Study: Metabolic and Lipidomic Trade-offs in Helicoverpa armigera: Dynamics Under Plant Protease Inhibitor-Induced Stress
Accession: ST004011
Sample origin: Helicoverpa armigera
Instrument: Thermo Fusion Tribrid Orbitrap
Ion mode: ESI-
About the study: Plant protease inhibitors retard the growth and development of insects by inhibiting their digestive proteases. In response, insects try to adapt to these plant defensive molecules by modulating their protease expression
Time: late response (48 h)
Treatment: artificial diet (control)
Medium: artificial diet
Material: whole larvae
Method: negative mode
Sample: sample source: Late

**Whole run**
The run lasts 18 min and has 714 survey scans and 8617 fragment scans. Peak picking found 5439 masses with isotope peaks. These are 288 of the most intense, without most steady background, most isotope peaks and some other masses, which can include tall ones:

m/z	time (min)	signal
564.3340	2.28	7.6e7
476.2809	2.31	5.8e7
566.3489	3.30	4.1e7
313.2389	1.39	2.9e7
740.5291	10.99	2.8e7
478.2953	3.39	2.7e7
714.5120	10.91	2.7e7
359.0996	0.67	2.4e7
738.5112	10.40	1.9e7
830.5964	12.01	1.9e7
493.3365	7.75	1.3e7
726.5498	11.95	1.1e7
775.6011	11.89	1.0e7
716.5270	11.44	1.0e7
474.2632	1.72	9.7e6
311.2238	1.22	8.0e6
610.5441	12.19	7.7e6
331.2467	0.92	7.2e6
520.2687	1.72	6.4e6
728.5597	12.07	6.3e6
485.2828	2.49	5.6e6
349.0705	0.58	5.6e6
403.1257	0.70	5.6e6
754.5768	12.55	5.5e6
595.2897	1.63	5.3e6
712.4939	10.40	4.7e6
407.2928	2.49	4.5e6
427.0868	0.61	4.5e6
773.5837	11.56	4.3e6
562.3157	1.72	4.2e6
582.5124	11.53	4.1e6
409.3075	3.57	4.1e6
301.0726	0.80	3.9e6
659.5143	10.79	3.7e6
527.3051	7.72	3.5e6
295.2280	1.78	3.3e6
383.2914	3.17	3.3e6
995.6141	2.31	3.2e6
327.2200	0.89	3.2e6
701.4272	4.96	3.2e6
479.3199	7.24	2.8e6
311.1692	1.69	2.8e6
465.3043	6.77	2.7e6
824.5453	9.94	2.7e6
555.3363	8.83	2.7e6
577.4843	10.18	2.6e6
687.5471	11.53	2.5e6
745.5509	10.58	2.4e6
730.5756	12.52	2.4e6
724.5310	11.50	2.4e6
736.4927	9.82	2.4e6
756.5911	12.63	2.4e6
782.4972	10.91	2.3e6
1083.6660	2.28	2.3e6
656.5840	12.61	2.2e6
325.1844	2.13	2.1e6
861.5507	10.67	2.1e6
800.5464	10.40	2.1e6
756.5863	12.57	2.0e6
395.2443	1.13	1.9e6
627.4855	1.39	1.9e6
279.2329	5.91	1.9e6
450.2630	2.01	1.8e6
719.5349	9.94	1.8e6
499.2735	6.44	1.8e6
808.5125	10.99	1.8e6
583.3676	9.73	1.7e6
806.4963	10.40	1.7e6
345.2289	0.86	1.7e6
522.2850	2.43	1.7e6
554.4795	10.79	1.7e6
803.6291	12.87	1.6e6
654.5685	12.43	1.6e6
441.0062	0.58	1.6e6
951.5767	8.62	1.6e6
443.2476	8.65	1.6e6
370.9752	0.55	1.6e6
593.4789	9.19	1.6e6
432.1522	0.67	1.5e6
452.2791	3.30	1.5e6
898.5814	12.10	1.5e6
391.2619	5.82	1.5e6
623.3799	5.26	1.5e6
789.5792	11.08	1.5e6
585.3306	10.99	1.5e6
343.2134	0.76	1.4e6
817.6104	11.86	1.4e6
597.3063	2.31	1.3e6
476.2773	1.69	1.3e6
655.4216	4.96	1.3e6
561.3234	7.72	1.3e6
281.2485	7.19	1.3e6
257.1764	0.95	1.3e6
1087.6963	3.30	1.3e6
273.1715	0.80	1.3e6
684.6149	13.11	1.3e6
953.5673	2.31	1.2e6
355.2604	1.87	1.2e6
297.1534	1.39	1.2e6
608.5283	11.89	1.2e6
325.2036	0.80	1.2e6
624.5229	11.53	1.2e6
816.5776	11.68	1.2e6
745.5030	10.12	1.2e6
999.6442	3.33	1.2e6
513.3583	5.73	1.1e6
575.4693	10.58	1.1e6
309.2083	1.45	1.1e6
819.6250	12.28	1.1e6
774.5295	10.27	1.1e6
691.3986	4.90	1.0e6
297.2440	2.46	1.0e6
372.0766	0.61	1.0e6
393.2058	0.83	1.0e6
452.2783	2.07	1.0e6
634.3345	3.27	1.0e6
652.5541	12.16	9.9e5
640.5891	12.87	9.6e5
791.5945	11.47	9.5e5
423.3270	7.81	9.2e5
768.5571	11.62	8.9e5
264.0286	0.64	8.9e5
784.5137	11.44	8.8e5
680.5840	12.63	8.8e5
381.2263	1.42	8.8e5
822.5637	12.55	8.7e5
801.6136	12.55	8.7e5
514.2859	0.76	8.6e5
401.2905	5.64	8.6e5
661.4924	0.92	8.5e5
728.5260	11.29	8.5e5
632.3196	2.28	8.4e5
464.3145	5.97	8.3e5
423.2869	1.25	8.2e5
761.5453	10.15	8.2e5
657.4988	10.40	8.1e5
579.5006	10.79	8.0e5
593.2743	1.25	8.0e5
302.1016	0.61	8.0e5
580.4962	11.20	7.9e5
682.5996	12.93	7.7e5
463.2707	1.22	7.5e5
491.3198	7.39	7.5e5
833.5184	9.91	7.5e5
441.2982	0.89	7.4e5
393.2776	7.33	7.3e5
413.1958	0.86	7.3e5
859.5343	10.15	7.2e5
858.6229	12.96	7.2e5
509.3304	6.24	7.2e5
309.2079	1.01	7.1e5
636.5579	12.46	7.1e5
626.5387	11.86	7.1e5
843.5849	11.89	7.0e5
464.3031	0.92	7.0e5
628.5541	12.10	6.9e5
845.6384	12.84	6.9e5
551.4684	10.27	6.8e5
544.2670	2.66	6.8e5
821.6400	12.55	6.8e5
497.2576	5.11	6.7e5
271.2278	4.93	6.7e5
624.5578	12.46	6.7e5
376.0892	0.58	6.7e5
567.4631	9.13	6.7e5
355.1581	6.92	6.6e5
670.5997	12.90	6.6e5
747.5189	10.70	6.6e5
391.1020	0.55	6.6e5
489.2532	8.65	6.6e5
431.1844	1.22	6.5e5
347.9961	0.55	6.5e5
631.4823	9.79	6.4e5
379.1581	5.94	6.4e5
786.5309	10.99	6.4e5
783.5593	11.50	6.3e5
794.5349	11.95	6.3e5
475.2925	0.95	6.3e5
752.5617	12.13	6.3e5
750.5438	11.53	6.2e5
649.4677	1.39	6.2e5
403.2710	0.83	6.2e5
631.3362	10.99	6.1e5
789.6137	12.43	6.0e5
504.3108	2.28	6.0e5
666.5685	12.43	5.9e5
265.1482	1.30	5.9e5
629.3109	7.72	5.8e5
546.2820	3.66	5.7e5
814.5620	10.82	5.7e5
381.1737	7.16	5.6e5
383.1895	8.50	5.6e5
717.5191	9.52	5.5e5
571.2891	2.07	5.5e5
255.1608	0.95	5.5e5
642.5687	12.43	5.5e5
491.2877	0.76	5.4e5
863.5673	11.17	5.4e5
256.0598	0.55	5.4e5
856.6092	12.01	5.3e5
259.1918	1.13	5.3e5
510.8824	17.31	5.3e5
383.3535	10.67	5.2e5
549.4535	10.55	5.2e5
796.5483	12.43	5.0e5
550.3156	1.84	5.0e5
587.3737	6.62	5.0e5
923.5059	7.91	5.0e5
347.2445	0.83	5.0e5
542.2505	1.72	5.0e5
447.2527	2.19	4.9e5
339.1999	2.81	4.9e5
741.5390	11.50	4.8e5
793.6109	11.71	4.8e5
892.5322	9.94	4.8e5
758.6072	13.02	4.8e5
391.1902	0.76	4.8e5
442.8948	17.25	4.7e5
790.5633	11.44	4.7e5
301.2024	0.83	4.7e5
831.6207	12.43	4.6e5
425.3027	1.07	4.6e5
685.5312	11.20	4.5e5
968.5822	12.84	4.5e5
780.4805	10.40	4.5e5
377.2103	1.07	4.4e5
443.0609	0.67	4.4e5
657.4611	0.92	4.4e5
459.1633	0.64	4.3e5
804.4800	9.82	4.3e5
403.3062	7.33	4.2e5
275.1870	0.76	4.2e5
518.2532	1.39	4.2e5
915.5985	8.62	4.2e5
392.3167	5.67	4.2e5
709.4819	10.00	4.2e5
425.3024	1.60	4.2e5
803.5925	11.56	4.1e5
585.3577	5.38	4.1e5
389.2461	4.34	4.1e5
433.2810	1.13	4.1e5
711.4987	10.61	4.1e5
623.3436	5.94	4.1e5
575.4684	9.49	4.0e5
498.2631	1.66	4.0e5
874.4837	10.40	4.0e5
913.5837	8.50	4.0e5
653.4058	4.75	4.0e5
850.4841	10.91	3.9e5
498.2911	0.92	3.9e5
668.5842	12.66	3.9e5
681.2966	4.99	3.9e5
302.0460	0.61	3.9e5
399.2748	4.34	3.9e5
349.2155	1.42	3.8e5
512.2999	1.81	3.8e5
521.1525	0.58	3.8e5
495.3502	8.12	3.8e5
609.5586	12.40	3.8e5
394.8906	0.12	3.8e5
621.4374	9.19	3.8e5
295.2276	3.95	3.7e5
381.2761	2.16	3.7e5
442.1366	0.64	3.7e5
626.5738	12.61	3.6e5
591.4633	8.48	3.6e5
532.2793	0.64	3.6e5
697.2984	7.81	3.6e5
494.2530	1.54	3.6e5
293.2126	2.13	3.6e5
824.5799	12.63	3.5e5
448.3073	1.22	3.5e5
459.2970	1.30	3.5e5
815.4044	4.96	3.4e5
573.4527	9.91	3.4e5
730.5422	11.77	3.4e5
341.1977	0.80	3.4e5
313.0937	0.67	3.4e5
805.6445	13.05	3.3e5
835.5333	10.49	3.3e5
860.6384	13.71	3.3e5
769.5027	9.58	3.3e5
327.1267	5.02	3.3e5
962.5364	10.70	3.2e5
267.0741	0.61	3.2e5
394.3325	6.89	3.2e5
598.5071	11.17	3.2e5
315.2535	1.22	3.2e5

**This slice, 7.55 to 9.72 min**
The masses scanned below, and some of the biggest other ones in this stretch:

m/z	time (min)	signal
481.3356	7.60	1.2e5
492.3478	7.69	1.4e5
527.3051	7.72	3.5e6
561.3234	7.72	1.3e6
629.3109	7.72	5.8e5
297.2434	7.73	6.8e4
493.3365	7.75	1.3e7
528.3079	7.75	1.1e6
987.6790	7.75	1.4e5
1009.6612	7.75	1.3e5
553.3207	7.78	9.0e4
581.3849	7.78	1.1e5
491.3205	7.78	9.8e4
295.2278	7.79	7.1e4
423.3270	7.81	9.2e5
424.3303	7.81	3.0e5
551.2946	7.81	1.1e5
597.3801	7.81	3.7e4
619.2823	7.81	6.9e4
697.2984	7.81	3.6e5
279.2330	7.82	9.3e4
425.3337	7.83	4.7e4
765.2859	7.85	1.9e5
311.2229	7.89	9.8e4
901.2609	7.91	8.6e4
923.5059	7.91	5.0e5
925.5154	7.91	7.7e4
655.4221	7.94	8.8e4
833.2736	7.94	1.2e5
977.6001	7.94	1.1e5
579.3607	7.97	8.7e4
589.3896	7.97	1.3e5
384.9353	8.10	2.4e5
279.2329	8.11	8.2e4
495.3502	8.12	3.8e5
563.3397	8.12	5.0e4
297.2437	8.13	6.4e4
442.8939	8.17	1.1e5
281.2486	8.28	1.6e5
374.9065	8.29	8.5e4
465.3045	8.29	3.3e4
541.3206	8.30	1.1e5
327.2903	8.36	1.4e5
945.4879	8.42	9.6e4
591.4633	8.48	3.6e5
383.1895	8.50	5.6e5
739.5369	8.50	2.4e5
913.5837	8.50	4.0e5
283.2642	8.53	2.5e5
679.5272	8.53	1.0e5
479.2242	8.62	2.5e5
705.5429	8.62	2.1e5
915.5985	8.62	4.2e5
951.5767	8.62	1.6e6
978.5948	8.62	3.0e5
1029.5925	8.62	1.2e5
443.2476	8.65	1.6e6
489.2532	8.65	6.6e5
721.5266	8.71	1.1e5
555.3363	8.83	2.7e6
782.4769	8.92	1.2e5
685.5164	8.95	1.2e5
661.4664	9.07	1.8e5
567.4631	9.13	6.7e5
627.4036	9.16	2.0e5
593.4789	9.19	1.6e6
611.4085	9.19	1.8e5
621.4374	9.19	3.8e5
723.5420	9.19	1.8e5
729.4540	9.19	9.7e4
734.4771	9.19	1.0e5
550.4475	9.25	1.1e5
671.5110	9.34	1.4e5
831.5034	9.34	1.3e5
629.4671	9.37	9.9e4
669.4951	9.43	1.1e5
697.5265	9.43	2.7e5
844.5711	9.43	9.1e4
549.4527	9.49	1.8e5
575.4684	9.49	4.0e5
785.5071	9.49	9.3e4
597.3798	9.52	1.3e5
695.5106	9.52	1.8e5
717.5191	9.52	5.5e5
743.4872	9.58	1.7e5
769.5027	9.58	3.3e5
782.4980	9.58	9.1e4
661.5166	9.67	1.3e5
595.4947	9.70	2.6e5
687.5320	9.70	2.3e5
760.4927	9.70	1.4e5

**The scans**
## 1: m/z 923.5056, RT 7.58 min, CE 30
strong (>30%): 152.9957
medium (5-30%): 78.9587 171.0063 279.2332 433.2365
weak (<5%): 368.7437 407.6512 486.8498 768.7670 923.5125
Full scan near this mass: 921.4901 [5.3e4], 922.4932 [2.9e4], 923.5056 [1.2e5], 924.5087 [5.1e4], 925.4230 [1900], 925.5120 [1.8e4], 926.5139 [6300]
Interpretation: [M-H]- of C45H82O15P2: DLCL 36:4, CCCCCC=CC=CCCCCCCCCC(=O)OCC(O)COP(=O)(O)OCC(O)COP(=O)(O)OCC(O)COC(=O)CCCCCCCCC=CC=CCCCCC, or an isomer much like it. Class: Glycerophospholipids.
Candidates for C45H82O15P2 [M-H]-, with the chance of each: 0.41 DLCL 36:4, CCCCCC=CC=CCCCCCCCCC(=O)OCC(O)COP(=O)(O)OCC(O)COP(=O)(O)OCC(O)COC(=O)CCCCCCCCC=CC=CCCCCC; 0.59 not listed
Peak formulas, by exact mass: 78.9587 = O3P-; 152.9957 = C3H6O5P-; 171.0063 = C3H8O6P-; 279.2332 = C18H31O2-; 923.5125 = C45H81O15P2- (precursor)

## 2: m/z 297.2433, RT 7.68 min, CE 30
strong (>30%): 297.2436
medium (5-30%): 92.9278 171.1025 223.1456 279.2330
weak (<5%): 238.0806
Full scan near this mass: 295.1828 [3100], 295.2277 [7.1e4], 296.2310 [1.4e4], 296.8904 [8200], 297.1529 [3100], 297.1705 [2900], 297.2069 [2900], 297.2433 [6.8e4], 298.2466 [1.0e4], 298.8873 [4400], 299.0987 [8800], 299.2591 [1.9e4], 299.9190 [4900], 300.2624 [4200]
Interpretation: Ion formula C18H33O3-; adduct and structure open. Class: Fatty Acyls.
Peak formulas, by exact mass: 171.1025 = C9H15O3-; 279.2330 = C18H31O2- (H2O lost); 297.2436 = C18H33O3- (precursor)

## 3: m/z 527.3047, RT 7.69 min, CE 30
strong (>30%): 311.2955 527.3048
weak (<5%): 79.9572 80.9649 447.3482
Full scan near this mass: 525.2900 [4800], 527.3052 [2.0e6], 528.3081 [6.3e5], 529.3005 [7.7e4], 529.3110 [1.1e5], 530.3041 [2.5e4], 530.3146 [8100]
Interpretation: C28H47O7S-; most likely C28H48O7S as [M-H]-. No structure assigned.
Peak formulas, by exact mass: 311.2955 = C20H39O2-; 527.3048 = C28H47O7S- (precursor)

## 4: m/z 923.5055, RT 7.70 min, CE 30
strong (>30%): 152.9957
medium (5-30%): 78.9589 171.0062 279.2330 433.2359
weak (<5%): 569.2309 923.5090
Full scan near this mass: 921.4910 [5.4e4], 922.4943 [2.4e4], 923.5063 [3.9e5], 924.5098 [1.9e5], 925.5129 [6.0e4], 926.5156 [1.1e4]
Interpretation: Level 3: C45H82O15P2 | [M-H]- | *OCC(O)COP(=O)(O)OCC(O)COP(=O)(O)OCC(O)CO* with * = 2 chains, 36:4 in total or isomer.
Peak formulas, by exact mass: 78.9589 = O3P-; 152.9957 = C3H6O5P-; 171.0062 = C3H8O6P-; 279.2330 = C18H31O2-; 923.5090 = C45H81O15P2- (precursor)

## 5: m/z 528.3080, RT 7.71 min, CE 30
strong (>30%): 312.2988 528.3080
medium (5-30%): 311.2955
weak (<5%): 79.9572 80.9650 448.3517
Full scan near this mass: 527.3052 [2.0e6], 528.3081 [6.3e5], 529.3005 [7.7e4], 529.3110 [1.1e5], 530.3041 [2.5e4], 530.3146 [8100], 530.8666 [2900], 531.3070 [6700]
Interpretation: Tentative composition C28H47O7S-. The selected precursor is its M+1 isotope peak.

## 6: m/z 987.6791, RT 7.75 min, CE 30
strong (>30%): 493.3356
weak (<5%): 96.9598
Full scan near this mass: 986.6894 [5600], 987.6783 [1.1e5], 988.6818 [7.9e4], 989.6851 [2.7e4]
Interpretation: Tentative composition C58H99O8S2-. This ion alone may not settle the call.

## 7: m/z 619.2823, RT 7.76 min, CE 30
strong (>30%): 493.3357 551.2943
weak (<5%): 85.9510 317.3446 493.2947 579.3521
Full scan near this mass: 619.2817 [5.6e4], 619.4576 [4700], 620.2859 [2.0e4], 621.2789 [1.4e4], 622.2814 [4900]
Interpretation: Formula candidates: C29H49O10P2- 0.38.

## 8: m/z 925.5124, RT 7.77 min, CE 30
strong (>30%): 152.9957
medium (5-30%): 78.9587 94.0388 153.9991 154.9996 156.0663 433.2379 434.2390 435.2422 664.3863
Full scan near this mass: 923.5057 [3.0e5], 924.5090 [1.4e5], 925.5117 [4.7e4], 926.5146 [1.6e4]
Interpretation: [M-H]- of C45H82O15P2: DLCL 36:4, CCCCCC=CC=CCCCCCCCCC(=O)OCC(O)COP(=O)(O)OCC(O)COP(=O)(O)OCC(O)COC(=O)CCCCCCCCC=CC=CCCCCC, or an isomer much like it. Class: Glycerophospholipids. The selected precursor is its M+2 isotope peak.

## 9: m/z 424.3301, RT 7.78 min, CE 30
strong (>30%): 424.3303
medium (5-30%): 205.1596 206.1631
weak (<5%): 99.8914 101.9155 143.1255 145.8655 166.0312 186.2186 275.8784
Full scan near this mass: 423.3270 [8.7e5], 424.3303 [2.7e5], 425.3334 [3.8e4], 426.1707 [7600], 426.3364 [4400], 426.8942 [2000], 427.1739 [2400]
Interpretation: C29H43O2-; most likely C29H44O2 as [M-H]-. No structure assigned. The selected precursor is its M+1 isotope peak.

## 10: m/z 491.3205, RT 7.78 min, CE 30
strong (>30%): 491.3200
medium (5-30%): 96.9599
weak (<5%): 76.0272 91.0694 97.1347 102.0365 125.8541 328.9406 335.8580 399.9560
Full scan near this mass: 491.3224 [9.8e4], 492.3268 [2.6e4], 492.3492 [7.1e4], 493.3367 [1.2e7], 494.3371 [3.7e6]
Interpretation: Tentative composition C29H47O4S-. Class: Steroids and steroid derivatives.
Candidates for C29H48O4S [M-H]-, with the chance of each: 0.20 C=C(C)C(C)C(C)CC(C)C1CCC2C3CC=C4CC(OS(=O)(=O)O)CCC4(C)C3CCC12C; 0.11 Hymenosulfate, CC(=CC(C)C1CCC2C3CC=C4CC(OS(=O)(=O)O)CCC4(C)C3CCC12C)C(C)C(C)C; 0.08 CCC(C=CC(C)C1CCC2C3CC=C4CC(OS(=O)(=O)O)CCC4(C)C3CCC12C)C(C)C; 0.03 C=C(C)C(C)C=CC(C)C1CCC2(C)C3CCC4CC(OS(=O)(=O)O)CCC4(C)C3CCC12C; 0.58 not listed
Peak formulas, by exact mass: 96.9599 = HO4S-; 491.3200 = C29H47O4S- (precursor)

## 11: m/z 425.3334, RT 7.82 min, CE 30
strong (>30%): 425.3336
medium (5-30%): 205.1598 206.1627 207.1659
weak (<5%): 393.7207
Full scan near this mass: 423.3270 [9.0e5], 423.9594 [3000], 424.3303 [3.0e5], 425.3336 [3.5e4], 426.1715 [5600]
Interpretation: Tentative composition C29H43O2-. The selected precursor is its M+2 isotope peak.

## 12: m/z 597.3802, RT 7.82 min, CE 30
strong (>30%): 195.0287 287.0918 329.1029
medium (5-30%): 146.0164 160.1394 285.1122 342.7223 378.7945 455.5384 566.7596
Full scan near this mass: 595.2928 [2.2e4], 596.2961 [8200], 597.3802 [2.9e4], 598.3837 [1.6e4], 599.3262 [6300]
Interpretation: Tentative composition C36H53O7-. Much of the strong signal is not assigned to this ion.

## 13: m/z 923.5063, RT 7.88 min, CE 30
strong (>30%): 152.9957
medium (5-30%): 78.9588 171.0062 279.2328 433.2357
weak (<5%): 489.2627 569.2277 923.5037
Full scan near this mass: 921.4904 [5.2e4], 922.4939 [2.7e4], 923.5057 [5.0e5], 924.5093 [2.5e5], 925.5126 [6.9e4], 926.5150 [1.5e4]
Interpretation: [M-H]- of C45H82O15P2. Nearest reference: *OCC(O)COP(=O)(O)OCC(O)COP(=O)(O)OCC(O)CO* with * = 2 chains, 36:4 in total; the fit is partial. Sum composition; the individual chains are not resolved.
Peak formulas, by exact mass: 78.9588 = O3P-; 152.9957 = C3H6O5P-; 171.0062 = C3H8O6P-; 279.2328 = C18H31O2-; 923.5037 = C45H81O15P2- (precursor)

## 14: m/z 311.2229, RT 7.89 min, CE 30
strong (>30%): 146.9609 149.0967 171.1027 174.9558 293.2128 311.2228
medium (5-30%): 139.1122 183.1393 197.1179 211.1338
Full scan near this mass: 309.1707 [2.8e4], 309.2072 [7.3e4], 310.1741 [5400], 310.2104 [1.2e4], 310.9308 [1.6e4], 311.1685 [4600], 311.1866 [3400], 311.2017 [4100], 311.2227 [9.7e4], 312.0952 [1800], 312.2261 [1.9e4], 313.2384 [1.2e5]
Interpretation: Tentative composition C18H31O4-. May be an in-source fragment.

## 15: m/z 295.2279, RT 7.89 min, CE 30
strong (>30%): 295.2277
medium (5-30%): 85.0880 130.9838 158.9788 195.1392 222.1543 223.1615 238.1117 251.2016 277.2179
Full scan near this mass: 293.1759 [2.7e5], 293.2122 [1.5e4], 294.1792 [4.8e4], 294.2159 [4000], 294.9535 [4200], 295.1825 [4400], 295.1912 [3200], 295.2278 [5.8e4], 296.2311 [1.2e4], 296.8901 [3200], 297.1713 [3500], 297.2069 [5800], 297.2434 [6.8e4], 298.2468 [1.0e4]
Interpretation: Ion formula C18H31O3-; adduct and structure open.

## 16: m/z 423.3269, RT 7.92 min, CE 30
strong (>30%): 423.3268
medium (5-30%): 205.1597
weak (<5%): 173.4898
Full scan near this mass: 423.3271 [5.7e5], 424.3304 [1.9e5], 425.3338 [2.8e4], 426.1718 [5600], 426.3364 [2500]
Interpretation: Ion formula C29H43O2-; adduct and structure open. A better scan would help confirm this.
Peak formulas, by exact mass: 205.1597 = C14H21O-; 423.3268 = C29H43O2- (precursor)

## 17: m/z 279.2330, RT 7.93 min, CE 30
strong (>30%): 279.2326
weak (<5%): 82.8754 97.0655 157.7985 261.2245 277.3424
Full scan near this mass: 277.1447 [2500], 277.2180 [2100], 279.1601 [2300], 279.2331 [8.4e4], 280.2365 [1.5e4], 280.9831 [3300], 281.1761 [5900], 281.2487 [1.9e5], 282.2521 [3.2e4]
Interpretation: Tentative composition C18H31O2-. May be an in-source fragment.

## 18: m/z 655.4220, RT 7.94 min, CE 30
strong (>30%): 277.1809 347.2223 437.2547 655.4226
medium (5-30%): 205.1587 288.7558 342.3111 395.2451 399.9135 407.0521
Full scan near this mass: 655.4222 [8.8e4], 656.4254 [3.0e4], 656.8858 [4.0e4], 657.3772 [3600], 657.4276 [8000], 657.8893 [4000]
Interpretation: [M-H]- of C39H60O8; a weak lead is CC(C)(C)c1cc(CCC(=O)OCC(CO)(CO)COC(=O)CCc2cc(C(C)(C)C)c(O)c(C(C)(C)C)c2)cc(C(C)(C)C)c1O or something close to it. Class: Benzene and substituted derivatives.
Candidates for C39H60O8 [M-H]-, with the chance of each: 0.37 CC(C)(C)c1cc(CCC(=O)OCC(CO)(CO)COC(=O)CCc2cc(C(C)(C)C)c(O)c(C(C)(C)C)c2)cc(C(C)(C)C)c1O; 0.63 not listed
Peak formulas, by exact mass: 205.1587 = C14H21O-; 277.1809 = C17H25O3-; 347.2223 = C21H31O4-; 395.2451 = C22H35O6-; 437.2547 = C24H37O7-; 655.4226 = C39H59O8- (precursor)

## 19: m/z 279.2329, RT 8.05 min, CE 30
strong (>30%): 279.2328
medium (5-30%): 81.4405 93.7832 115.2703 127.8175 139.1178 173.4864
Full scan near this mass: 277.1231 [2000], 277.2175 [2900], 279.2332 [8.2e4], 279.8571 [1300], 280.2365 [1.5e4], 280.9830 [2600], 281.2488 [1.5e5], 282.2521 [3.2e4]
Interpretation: Ion formula C18H31O2-; adduct and structure open. A better scan would help confirm this.

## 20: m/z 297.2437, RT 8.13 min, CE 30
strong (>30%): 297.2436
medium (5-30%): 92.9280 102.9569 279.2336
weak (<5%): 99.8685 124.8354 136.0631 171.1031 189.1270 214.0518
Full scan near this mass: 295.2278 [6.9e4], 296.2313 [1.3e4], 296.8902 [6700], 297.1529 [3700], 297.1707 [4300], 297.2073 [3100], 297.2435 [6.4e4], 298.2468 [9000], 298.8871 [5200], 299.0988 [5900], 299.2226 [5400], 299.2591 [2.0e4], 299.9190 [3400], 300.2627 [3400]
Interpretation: Tentative composition C18H33O3-.

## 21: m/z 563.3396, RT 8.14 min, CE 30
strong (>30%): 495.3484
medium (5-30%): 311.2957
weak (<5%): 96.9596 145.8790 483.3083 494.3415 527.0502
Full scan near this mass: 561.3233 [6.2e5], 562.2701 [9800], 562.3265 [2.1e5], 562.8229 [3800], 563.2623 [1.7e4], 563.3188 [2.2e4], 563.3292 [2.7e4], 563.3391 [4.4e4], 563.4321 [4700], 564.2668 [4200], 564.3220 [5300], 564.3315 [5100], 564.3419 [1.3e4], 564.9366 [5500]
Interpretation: Formula candidates: C35H47O6- 0.76. Top candidate: [M-H]- of C35H48O6. The spectrum may be mixed.

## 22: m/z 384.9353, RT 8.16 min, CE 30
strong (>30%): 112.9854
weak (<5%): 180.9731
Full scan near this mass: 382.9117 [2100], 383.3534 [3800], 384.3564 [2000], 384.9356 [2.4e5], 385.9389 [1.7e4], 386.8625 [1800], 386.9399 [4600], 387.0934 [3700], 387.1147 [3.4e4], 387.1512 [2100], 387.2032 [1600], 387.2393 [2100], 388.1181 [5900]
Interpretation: Probably not a sample metabolite as such: salt cluster ion, C6O6F9Na2-.

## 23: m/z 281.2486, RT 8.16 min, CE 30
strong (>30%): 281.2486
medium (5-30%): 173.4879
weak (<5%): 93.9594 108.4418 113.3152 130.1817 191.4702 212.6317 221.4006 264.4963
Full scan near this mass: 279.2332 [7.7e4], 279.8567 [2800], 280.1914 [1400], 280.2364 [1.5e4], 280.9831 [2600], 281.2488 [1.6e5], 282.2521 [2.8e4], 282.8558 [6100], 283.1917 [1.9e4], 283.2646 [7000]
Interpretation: Tentative composition C18H33O2-. A better scan would help confirm this.

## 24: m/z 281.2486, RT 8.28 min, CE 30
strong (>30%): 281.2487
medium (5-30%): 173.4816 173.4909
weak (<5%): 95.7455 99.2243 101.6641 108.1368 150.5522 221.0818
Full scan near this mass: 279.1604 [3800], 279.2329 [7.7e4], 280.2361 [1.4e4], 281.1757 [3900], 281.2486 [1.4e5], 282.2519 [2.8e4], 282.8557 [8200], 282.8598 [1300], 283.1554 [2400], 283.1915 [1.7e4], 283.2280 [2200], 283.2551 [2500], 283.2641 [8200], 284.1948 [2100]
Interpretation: Tentative composition C18H33O2-. A better scan would help confirm this.

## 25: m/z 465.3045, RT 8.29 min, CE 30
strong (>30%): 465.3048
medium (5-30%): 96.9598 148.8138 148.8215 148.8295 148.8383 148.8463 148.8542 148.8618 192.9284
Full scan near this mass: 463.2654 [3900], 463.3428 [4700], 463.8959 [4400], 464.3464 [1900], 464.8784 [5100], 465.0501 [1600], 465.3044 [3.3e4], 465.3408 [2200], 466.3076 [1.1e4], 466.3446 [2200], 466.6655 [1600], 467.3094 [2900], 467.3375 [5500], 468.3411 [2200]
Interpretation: Ion formula C27H45O4S-; adduct and structure open.

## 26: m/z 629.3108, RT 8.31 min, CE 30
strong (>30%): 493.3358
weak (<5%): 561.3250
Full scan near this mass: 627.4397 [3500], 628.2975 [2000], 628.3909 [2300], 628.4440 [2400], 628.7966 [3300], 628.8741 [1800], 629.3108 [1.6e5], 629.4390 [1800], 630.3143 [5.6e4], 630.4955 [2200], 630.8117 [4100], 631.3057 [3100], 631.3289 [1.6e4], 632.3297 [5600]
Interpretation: Formula candidates: C31H50O11P- 0.59. Top candidate: [M-H]- of C31H51O11P.

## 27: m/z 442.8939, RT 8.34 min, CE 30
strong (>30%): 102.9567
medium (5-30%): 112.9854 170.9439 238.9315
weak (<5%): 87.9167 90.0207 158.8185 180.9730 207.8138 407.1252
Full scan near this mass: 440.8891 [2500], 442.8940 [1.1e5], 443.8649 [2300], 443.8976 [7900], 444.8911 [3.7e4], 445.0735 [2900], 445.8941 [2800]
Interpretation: Likely inorganic or metal-containing ion.

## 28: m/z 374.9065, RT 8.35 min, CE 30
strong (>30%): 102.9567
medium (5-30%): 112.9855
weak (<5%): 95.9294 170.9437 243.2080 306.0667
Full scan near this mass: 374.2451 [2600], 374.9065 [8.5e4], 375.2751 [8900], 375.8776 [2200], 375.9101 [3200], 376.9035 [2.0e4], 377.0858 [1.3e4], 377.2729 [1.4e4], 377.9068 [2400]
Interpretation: Probably not a sample metabolite as such: salt cluster ion, C5H5O10ClNa5-.

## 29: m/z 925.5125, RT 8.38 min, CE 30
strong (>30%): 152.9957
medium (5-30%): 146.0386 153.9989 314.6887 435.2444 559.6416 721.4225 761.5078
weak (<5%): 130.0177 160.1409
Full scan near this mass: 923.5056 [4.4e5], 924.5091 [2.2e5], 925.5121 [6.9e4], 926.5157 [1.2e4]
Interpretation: Likely DLCL 36:4, CCCCCC=CC=CCCCCCCCCC(=O)OCC(O)COP(=O)(O)OCC(O)COP(=O)(O)OCC(O)COC(=O)CCCCCCCCC=CC=CCCCCC or a close isomer (C45H82O15P2, [M-H]-). Class: Glycerophospholipids. The selected precursor is its M+2 isotope peak.

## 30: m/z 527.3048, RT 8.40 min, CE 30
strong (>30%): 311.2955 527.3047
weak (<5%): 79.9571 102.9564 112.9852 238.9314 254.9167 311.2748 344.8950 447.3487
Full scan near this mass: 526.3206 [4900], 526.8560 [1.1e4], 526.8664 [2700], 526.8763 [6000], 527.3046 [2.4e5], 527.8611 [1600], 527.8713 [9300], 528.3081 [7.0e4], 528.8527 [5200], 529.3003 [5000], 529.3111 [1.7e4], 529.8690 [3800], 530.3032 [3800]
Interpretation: Formula candidates: C28H47O7S- 0.21.

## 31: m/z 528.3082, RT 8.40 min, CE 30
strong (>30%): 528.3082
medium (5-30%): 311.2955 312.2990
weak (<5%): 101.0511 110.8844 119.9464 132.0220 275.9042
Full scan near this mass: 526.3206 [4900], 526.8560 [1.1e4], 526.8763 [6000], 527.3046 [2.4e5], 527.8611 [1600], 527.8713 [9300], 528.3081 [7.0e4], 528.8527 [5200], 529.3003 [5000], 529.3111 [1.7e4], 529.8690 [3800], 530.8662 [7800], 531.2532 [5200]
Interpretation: Tentative composition C28H47O7S-. The selected precursor is its M+1 isotope peak.

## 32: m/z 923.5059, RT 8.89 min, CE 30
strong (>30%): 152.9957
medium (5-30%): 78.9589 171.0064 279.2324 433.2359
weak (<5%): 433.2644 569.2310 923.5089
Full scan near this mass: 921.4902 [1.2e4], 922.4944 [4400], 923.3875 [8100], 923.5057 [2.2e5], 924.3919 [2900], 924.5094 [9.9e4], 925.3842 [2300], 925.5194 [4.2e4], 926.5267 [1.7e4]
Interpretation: Level 3: C45H82O15P2 | [M-H]- | *OCC(O)COP(=O)(O)OCC(O)COP(=O)(O)OCC(O)CO* with * = 2 chains, 36:4 in total or isomer.
Peak formulas, by exact mass: 78.9589 = O3P-; 152.9957 = C3H6O5P-; 171.0064 = C3H8O6P-; 279.2324 = C18H31O2-; 923.5089 = C45H81O15P2- (precursor)

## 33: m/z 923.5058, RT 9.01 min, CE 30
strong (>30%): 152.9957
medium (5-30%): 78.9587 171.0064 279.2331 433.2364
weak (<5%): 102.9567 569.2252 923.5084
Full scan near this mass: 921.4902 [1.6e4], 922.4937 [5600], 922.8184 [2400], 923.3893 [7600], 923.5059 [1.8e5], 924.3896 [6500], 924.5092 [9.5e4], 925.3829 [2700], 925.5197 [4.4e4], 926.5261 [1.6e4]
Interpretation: C45H82O15P2, [M-H]-: *OCC(O)COP(=O)(O)OCC(O)COP(=O)(O)OCC(O)CO* with * = 2 chains, 36:4 in total or an isomer (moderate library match). Only the total of carbons and double bonds is known.
Peak formulas, by exact mass: 78.9587 = O3P-; 152.9957 = C3H6O5P-; 171.0064 = C3H8O6P-; 279.2331 = C18H31O2-; 923.5084 = C45H81O15P2- (precursor)

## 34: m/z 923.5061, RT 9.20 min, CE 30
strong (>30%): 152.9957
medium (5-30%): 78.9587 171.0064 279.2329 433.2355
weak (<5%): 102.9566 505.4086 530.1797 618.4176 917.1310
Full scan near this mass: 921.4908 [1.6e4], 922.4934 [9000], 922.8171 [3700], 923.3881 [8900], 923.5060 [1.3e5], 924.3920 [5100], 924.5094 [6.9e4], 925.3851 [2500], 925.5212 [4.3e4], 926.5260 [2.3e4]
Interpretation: [M-H]- of C45H82O15P2: DLCL 36:4, CCCCCC=CC=CCCCCCCCCC(=O)OCC(O)COP(=O)(O)OCC(O)COP(=O)(O)OCC(O)COC(=O)CCCCCCCCC=CC=CCCCCC, or an isomer much like it. Class: Glycerophospholipids.
Candidates for C45H82O15P2 [M-H]-, with the chance of each: 0.41 DLCL 36:4, CCCCCC=CC=CCCCCCCCCC(=O)OCC(O)COP(=O)(O)OCC(O)COP(=O)(O)OCC(O)COC(=O)CCCCCCCCC=CC=CCCCCC; 0.59 not listed
Peak formulas, by exact mass: 78.9587 = O3P-; 152.9957 = C3H6O5P-; 171.0064 = C3H8O6P-; 279.2329 = C18H31O2-

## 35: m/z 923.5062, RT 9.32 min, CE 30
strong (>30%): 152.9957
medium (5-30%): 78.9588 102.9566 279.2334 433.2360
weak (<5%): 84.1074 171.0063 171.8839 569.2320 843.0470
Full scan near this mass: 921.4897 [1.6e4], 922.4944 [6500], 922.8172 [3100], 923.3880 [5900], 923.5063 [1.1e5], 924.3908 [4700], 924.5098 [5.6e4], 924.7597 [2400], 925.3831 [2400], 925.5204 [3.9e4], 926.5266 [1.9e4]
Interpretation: [M-H]- of C45H82O15P2: DLCL 36:4, CCCCCC=CC=CCCCCCCCCC(=O)OCC(O)COP(=O)(O)OCC(O)COP(=O)(O)OCC(O)COC(=O)CCCCCCCCC=CC=CCCCCC, or an isomer much like it. Class: Glycerophospholipids.
Candidates for C45H82O15P2 [M-H]-, with the chance of each: 0.42 DLCL 36:4, CCCCCC=CC=CCCCCCCCCC(=O)OCC(O)COP(=O)(O)OCC(O)COP(=O)(O)OCC(O)COC(=O)CCCCCCCCC=CC=CCCCCC; 0.58 not listed
Peak formulas, by exact mass: 78.9588 = O3P-; 152.9957 = C3H6O5P-; 171.0063 = C3H8O6P-; 279.2334 = C18H31O2-

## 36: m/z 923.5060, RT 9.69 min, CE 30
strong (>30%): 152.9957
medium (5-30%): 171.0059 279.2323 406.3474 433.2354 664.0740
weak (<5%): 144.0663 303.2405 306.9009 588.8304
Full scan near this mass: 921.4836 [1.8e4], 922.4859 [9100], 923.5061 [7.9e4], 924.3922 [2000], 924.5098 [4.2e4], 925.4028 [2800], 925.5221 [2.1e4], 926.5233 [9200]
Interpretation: [M-H]- of C45H82O15P2: DLCL 36:4, CCCCCC=CC=CCCCCCCCCC(=O)OCC(O)COP(=O)(O)OCC(O)COP(=O)(O)OCC(O)COC(=O)CCCCCCCCC=CC=CCCCCC, or an isomer much like it. Class: Glycerophospholipids.
Candidates for C45H82O15P2 [M-H]-, with the chance of each: 0.41 DLCL 36:4, CCCCCC=CC=CCCCCCCCCC(=O)OCC(O)COP(=O)(O)OCC(O)COP(=O)(O)OCC(O)COC(=O)CCCCCCCCC=CC=CCCCCC; 0.59 not listed
Peak formulas, by exact mass: 152.9957 = C3H6O5P-; 171.0059 = C3H8O6P-; 279.2323 = C18H31O2-; 433.2354 = C21H38O7P-

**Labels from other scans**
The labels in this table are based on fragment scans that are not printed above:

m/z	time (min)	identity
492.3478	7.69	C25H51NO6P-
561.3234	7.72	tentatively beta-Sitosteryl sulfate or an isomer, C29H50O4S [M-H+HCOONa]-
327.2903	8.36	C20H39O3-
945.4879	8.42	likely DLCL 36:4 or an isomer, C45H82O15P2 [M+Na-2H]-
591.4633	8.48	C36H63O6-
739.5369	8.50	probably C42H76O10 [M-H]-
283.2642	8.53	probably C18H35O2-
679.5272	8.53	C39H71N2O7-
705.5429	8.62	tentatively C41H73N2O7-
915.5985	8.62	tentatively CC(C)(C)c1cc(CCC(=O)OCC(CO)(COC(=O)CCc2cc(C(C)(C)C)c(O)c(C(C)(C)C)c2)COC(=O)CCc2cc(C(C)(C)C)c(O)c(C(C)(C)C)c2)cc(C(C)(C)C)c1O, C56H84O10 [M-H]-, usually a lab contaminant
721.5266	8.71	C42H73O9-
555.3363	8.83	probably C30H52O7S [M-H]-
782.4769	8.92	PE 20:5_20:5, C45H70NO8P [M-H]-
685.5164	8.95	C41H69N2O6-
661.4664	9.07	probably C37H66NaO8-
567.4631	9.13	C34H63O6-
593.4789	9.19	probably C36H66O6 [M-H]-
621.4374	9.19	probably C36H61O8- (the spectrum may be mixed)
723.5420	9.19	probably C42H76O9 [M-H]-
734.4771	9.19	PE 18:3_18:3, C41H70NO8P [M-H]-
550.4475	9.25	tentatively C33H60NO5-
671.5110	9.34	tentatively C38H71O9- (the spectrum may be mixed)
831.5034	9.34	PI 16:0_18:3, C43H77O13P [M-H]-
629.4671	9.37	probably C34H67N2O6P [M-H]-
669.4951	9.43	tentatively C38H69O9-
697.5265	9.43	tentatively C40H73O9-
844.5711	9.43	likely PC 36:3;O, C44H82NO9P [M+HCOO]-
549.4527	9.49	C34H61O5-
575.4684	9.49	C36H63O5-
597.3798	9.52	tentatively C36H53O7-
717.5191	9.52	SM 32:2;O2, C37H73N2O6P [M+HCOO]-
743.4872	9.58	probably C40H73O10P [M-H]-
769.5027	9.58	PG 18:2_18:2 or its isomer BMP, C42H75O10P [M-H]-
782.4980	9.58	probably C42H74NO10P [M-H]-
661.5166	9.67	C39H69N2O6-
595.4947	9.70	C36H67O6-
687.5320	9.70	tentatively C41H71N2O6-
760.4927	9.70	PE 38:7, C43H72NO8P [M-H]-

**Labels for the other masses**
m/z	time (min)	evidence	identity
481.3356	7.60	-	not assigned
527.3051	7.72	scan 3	probably C28H48O7S [M-H]-
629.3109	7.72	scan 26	not assigned
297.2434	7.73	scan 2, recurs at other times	C18H33O3- (perhaps background, or a peak's tail)
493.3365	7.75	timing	probably [M-H]- of the molecule that gives 561.3234 (tentatively beta-Sitosteryl sulfate or an isomer)
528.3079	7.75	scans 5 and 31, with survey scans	probably an isotope peak of 527.3051
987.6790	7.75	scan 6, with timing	probably [2M-H]- of the molecule that gives 561.3234 (tentatively beta-Sitosteryl sulfate or an isomer)
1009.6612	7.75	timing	probably [2M+Na-2H]- of the molecule that gives 561.3234 (tentatively beta-Sitosteryl sulfate or an isomer)
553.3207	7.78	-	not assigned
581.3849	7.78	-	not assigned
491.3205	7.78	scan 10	tentatively C29H47O4S-
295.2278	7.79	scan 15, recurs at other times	probably C18H31O3- (perhaps background, or a peak's tail)
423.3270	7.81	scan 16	probably C29H43O2-
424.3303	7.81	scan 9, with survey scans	probably an isotope peak of 423.3270
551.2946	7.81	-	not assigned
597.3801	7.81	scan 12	tentatively C36H53O7- (the spectrum may be mixed)
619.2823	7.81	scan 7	not assigned
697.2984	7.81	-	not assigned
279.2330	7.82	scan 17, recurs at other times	tentatively C18H31O2- (perhaps background, or a peak's tail)
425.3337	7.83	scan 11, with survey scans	probably an isotope peak of 423.3270
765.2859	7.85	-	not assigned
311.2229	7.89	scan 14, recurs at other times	tentatively C18H31O4- (perhaps background, or a peak's tail)
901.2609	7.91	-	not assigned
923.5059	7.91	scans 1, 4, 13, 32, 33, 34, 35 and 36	DLCL 36:4 or an isomer, C45H82O15P2 [M-H]-
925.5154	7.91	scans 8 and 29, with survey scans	probably an isotope peak of 923.5059
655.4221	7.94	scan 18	tentatively CC(C)(C)c1cc(CCC(=O)OCC(CO)(CO)COC(=O)CCc2cc(C(C)(C)C)c(O)c(C(C)(C)C)c2)cc(C(C)(C)C)c1O or an isomer, C39H60O8 [M-H]-, usually a lab contaminant
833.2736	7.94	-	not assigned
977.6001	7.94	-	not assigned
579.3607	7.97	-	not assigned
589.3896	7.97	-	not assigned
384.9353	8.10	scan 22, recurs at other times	probably a salt cluster ion (perhaps background, or a peak's tail)
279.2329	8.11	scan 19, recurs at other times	probably C18H31O2- (perhaps background, or a peak's tail)
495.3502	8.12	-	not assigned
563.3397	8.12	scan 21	not assigned
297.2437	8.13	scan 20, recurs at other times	tentatively C18H33O3- (perhaps background, or a peak's tail)
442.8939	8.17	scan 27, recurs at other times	probably an inorganic or metal-containing ion (perhaps background, or a peak's tail)
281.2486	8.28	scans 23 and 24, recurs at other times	tentatively C18H33O2- (perhaps background, or a peak's tail)
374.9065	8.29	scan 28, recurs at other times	probably a salt cluster ion (perhaps background, or a peak's tail)
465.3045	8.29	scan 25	probably C27H45O4S-
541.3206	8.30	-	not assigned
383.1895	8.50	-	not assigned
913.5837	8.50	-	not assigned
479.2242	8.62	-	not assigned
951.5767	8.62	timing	probably [M+Cl]- of the molecule that gives 915.5985 (C56H84O10), usually a lab contaminant
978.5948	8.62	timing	probably [M+NO3]- of the molecule that gives 915.5985 (C56H84O10), usually a lab contaminant
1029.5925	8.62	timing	probably [M+CF3COO]- of the molecule that gives 915.5985 (C56H84O10), usually a lab contaminant
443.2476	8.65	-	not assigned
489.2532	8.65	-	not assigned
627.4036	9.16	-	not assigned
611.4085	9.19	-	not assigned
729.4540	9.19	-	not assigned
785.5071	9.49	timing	probably [M+HCOO+HCOONa]- of the molecule that gives 717.5191 (SM 32:2;O2)
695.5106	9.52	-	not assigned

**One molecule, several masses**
- At 7.72 min, 4 masses probably come from one molecule, tentatively beta-Sitosteryl sulfate or an isomer (C29H50O4S): 561.3234 [M-H+HCOONa]-, 493.3365 [M-H]-, 987.6790 [2M-H]- and 1009.6612 [2M+Na-2H]-.
- At 8.62 min, 4 masses probably come from one molecule, tentatively CC(C)(C)c1cc(CCC(=O)OCC(CO)(COC(=O)CCc2cc(C(C)(C)C)c(O)c(C(C)(C)C)c2)COC(=O)CCc2cc(C(C)(C)C)c(O)c(C(C)(C)C)c2)cc(C(C)(C)C)c1O (C56H84O10), usually a lab contaminant: 915.5985 [M-H]-, 951.5767 [M+Cl]-, 978.5948 [M+NO3]- and 1029.5925 [M+CF3COO]-.
- At 9.52 min, 2 masses probably come from one molecule, SM 32:2;O2 (C37H73N2O6P): 717.5191 [M+HCOO]- and 785.5071 [M+HCOO+HCOONa]-.